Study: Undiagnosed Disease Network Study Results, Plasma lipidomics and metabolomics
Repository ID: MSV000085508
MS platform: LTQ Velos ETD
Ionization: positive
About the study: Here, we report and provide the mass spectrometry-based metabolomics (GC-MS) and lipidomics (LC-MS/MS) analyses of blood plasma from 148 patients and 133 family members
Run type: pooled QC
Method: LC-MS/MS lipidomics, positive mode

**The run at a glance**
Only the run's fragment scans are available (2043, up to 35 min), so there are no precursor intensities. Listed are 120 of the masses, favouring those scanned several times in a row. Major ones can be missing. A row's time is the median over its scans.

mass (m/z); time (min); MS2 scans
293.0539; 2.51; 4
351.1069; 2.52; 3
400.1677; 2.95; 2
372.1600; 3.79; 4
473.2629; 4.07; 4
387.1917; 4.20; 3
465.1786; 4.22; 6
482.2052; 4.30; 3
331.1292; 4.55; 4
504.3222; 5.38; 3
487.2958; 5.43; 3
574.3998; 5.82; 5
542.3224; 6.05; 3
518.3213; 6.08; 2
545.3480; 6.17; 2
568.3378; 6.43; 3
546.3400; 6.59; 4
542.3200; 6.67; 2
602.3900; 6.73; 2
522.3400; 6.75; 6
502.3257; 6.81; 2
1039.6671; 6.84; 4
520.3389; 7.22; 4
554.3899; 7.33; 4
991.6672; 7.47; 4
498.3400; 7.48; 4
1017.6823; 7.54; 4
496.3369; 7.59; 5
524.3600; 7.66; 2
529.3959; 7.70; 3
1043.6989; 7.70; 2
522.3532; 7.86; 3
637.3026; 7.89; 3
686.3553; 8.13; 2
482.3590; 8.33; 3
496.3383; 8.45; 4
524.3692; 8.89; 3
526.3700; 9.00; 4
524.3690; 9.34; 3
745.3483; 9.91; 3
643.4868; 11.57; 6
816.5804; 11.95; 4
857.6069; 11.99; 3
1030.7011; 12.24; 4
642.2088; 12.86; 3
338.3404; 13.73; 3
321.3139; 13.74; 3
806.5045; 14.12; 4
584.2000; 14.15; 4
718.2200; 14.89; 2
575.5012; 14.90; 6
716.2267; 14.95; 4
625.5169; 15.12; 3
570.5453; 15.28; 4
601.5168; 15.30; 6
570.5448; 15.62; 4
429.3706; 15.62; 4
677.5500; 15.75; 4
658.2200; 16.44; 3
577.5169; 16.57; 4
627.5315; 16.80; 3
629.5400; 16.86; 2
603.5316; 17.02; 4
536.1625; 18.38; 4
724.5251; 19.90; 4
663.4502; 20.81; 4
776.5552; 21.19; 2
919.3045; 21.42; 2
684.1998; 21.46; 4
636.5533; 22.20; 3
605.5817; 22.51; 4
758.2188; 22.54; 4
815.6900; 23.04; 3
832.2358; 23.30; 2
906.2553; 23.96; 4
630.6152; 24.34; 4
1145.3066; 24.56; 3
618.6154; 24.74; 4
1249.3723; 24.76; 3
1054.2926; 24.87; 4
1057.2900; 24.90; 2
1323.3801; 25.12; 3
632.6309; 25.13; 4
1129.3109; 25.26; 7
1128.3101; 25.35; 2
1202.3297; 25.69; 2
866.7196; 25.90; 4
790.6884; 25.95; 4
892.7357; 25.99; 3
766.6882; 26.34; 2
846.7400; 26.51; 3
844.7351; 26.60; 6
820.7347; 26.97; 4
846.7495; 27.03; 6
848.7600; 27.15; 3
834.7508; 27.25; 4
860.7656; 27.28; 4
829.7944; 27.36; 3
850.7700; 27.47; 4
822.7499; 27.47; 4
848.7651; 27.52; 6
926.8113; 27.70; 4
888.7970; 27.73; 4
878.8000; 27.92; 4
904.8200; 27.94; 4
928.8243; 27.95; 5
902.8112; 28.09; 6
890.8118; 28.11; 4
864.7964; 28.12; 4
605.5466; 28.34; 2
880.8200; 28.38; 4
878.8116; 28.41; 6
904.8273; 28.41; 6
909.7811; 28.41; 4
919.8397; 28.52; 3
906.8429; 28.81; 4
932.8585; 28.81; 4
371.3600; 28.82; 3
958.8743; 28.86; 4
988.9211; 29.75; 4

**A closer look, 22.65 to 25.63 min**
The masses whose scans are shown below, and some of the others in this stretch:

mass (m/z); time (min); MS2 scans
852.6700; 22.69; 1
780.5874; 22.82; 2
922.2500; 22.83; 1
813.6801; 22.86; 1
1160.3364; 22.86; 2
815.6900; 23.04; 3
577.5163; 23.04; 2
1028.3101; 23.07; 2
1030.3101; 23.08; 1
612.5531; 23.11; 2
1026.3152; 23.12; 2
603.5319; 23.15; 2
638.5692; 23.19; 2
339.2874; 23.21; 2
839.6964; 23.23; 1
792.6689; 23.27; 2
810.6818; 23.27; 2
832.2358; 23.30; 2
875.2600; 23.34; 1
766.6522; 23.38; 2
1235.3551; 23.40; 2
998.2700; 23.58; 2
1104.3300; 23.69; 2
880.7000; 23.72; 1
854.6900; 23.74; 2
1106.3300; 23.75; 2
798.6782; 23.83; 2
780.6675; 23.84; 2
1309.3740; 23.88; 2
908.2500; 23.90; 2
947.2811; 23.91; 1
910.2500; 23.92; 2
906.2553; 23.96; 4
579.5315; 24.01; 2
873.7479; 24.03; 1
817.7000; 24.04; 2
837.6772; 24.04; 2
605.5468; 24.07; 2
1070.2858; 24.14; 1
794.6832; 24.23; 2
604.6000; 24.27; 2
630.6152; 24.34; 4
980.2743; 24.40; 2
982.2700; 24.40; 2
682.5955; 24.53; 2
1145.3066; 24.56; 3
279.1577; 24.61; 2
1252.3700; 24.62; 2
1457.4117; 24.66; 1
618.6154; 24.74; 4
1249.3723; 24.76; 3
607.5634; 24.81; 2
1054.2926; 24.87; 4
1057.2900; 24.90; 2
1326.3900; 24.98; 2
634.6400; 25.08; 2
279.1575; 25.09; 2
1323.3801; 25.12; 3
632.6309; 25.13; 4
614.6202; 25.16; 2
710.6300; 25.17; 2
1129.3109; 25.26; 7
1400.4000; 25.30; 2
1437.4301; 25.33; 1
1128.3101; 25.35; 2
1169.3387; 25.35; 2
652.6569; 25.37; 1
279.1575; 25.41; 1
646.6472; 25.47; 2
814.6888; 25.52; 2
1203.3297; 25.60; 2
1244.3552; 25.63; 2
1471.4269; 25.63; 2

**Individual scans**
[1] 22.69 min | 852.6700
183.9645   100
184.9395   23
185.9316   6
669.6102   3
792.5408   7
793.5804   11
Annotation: Ion formula probably C50H93NO7P+. What was isolated is the M+2 isotope of that ion. (p = 0.63)

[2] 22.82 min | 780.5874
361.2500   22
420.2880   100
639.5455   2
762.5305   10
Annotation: Ion formula probably C45H83NO7P+. This scan alone may not settle the call. (p = 0.55)

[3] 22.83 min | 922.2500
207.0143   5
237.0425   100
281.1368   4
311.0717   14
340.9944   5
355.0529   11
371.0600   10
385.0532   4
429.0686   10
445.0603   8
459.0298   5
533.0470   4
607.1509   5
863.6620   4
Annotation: Reads as siloxane background ion. This scan alone may not settle the call. (p = 0.93)

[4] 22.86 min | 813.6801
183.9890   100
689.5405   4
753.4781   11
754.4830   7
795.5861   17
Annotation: The ion is C47H94N2O6P+. This scan alone may not settle the call.

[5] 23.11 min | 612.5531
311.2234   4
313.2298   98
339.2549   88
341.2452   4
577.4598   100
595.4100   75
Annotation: Ion formula probably C37H74NO5+. This scan alone may not settle the call. Much of the strong signal is not assigned to this ion.

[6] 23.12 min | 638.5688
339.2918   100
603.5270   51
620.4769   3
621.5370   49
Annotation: The ion is C39H76NO5+. (p = 0.98). Class: Glycerolipids. This scan alone may not settle the call.
Annotated peaks: 339.2918 C24H37N+•

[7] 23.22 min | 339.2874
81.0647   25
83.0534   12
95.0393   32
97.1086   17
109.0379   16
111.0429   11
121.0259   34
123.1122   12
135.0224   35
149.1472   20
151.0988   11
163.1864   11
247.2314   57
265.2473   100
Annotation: Ion formula probably C21H39O3+. Much of the strong signal is not assigned to this ion.

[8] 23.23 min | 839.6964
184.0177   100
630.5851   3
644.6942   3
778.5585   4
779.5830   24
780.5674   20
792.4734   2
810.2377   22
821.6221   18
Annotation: Tentatively the lipid SM 44:3;O2 (C49H95N2O6P, [M+H]+). This scan alone may not settle the call. (p = 0.69)

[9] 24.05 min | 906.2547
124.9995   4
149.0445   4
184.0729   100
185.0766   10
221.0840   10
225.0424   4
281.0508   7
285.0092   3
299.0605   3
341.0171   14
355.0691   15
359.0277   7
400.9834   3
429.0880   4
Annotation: Reads as siloxane background ion. (p = 0.95)

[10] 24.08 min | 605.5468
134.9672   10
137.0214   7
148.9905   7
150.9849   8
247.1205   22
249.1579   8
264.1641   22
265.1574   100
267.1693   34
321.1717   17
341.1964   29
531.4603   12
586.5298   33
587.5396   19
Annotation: Ion formula probably C39H73O4+.

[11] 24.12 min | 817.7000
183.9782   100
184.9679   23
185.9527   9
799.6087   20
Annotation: Ion formula probably C47H96N2O6P+. What was isolated is the M+2 isotope of that ion.

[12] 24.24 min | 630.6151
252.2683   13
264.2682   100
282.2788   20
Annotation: Tentatively the lipid Cer 42:2;O2 (C42H81NO3, [M+H-H2O]+). (p = 0.67).
Annotated peaks: 282.2788 C18H36NO+; 264.2682 C18H34N+; 252.2683 C17H34N+

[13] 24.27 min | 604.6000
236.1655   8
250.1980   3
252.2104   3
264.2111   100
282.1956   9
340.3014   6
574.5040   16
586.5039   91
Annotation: The ion is C40H78NO2+. This scan alone may not settle the call. Much of the strong signal is not assigned to this ion.

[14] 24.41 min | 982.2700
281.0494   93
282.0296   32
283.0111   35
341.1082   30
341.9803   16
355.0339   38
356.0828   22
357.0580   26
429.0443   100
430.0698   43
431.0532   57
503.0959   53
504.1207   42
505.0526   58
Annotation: Reads as siloxane background ion. This scan alone may not settle the call. (p = 0.93)

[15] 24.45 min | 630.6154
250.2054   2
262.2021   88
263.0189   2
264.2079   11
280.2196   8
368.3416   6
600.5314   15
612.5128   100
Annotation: The ion is C42H80NO2+. This scan alone may not settle the call. Much of the strong signal is not assigned to this ion.

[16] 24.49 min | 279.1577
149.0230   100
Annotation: C16H23O4+; most likely C16H22O4 as [M+H]+. No structure assigned. (p = 0.72). Class: Benzene and substituted derivatives. This scan alone may not settle the call.
Candidates for C16H22O4 [M+H]+, with the chance of each: 25% Dibutyl phthalate, CCCCOC(=O)c1ccccc1C(=O)OCCCC; 6% Diisobutyl phthalate, CC(C)COC(=O)c1ccccc1C(=O)OCC(C)C; 6% Octyl hydrogen phthalate, CCCCCCCCOC(=O)c1ccccc1C(=O)O; 63% other
Annotated peaks: 149.0230 C8H5O3+ loss of C8H18O

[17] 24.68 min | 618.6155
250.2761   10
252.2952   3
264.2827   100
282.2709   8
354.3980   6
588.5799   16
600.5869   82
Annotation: The ion is C41H80NO2+. This scan alone may not settle the call.

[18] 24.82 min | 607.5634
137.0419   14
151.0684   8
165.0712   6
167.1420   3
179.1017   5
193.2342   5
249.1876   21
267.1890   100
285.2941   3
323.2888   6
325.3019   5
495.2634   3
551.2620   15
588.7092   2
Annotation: The ion is C39H75O4+. This scan alone may not settle the call.

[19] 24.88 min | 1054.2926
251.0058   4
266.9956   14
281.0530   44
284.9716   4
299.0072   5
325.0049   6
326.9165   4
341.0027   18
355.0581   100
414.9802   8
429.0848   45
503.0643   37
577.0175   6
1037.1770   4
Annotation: Reads as siloxane background ion. This scan alone may not settle the call. (p = 0.93)

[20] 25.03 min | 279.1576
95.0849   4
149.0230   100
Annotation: C16H23O4+; most likely C16H22O4 as [M+H]+. No structure assigned. (p = 0.92). Class: Benzene and substituted derivatives.
Annotated peaks: 149.0230 C8H5O3+ loss of C8H18O

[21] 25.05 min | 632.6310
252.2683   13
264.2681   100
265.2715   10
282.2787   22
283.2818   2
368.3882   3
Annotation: Lipid: Cer 18:1;O2/24:0 (C42H83NO3, [M+H-H2O]+).
Annotated peaks: 282.2787 C18H36NO+; 264.2681 C18H34N+; 252.2683 C17H34N+

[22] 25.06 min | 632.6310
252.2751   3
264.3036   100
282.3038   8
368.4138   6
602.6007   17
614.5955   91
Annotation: The ion is C42H82NO2+. This scan alone may not settle the call. (p = 0.98).
Annotated peaks: 614.5955 C42H78O2+•

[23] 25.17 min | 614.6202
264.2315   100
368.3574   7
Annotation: Ion formula probably C42H80NO+. (p = 0.73).
Annotated peaks: 264.2315 C17H30NO+

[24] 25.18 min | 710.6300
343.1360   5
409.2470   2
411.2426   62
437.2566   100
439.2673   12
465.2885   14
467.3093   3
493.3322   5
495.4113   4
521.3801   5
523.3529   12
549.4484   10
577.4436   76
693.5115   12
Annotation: The ion is C43H84NO6+. This scan alone may not settle the call. Much of the strong signal is not assigned to this ion.

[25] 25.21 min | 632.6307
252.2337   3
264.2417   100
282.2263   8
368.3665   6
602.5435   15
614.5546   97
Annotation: The ion is C42H82NO2+. This scan alone may not settle the call. Much of the strong signal is not assigned to this ion.

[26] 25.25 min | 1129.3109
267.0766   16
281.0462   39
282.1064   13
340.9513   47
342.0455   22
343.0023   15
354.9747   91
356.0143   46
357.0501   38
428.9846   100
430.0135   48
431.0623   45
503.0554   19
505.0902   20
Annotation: Reads as siloxane background ion. This scan alone may not settle the call. (p = 0.93)

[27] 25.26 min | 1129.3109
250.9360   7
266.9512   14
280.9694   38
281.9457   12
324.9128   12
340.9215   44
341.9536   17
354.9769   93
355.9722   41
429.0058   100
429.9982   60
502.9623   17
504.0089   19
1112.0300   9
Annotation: Reads as siloxane background ion. This scan alone may not settle the call. (p = 0.93)

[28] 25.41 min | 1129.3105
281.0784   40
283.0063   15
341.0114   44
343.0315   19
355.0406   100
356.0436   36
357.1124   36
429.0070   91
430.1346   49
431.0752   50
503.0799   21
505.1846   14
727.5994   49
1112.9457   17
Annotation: Reads as siloxane background ion. This scan alone may not settle the call. (p = 0.93)

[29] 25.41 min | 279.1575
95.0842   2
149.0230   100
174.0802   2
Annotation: C16H23O4+; most likely C16H22O4 as [M+H]+. No structure assigned. (p = 0.92). Class: Benzene and substituted derivatives.
Annotated peaks: 149.0230 C8H5O3+ loss of C8H18O

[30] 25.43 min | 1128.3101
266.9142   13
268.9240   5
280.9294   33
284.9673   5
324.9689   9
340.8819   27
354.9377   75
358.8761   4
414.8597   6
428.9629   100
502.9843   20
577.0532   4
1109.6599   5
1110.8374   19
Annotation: Reads as siloxane background ion. This scan alone may not settle the call. (p = 0.93)

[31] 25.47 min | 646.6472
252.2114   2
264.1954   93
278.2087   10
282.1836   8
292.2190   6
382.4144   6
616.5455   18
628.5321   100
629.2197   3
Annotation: The ion is C43H84NO2+. This scan alone may not settle the call. Much of the strong signal is not assigned to this ion.

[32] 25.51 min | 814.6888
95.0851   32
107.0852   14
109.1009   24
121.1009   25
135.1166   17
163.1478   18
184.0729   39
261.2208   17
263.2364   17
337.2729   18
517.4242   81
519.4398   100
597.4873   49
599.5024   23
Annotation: [M+NH4]+ of TG 48:5, C51H88O6 (rule-based lipid annotation). Sum composition; the individual chains are not resolved.
Annotated peaks: 599.5024 C39H67O4+; 597.4873 C39H65O4+; 519.4398 C33H59O4+; 517.4242 C33H57O4+; 337.2729 C21H37O3+; 263.2364 C18H31O+; 261.2208 C18H29O+; 163.1478 C12H19+; 135.1166 C10H15+; 121.1009 C9H13+; 109.1009 C8H13+; 107.0852 C8H11+; 95.0851 C7H11+

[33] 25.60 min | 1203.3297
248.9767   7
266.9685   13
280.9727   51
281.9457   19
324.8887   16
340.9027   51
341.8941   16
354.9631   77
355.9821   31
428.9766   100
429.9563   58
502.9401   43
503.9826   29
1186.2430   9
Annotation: Reads as siloxane background ion. This scan alone may not settle the call. (p = 0.93)

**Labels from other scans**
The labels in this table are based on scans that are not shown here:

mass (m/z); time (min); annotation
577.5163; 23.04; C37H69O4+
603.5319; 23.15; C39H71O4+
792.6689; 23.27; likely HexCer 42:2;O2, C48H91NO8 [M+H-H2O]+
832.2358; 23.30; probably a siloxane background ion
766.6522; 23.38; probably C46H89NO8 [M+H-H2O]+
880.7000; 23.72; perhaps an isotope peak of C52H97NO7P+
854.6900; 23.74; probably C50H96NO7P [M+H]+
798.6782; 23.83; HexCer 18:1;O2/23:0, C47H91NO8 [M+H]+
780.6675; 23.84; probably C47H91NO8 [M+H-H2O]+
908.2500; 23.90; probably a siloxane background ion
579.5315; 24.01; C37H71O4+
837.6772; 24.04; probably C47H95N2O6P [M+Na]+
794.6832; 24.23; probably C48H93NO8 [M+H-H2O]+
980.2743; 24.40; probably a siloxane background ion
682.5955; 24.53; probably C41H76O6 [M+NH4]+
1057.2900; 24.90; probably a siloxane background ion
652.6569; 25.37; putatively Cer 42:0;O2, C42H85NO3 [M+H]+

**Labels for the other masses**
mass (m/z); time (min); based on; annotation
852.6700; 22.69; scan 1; perhaps an isotope peak of C50H93NO7P+
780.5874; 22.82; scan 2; tentatively C45H83NO7P+
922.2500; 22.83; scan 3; probably a siloxane background ion
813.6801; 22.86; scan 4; probably C47H94N2O6P+
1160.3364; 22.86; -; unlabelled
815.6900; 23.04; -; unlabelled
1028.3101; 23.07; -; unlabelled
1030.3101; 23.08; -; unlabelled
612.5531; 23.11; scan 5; tentatively C37H74NO5+ (the spectrum may be mixed)
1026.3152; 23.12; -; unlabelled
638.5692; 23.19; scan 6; probably C39H76NO5+
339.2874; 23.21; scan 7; tentatively C21H39O3+ (the spectrum may be mixed)
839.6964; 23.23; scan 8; tentatively SM 44:3;O2, C49H95N2O6P [M+H]+
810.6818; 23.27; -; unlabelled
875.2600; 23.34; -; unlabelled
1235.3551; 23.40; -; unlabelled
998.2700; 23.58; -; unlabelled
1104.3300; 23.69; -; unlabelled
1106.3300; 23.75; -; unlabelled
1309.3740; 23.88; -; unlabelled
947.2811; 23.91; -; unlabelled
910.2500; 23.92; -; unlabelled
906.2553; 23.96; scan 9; probably a siloxane background ion
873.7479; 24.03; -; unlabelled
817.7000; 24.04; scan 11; perhaps an isotope peak of C47H96N2O6P+
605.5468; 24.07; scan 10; tentatively C39H73O4+
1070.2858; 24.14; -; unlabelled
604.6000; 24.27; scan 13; probably C40H78NO2+ (the spectrum may be mixed)
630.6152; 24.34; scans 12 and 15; tentatively Cer 42:2;O2, C42H81NO3 [M+H-H2O]+
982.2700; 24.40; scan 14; probably a siloxane background ion
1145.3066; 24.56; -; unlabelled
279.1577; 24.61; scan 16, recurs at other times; probably C16H22O4 [M+H]+ (perhaps background, or a peak's tail)
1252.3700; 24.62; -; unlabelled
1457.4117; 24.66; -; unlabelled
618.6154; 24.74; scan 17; probably C41H80NO2+
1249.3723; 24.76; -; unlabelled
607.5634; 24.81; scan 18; probably C39H75O4+
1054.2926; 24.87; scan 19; probably a siloxane background ion
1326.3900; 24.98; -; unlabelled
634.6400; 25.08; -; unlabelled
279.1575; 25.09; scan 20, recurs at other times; probably C16H22O4 [M+H]+ (perhaps background, or a peak's tail)
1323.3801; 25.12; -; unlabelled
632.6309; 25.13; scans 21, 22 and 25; Cer 18:1;O2/24:0, C42H83NO3 [M+H-H2O]+
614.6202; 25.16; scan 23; tentatively C42H80NO+
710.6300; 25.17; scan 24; probably C43H84NO6+ (the spectrum may be mixed)
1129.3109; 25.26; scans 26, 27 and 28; probably a siloxane background ion
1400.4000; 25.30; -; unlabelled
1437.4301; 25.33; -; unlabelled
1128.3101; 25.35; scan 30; probably a siloxane background ion
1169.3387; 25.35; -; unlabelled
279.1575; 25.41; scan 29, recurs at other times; probably C16H22O4 [M+H]+ (perhaps background, or a peak's tail)
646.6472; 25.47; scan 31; probably C43H84NO2+ (the spectrum may be mixed)
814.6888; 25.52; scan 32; TG 48:5, C51H88O6 [M+NH4]+
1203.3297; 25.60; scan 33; probably a siloxane background ion
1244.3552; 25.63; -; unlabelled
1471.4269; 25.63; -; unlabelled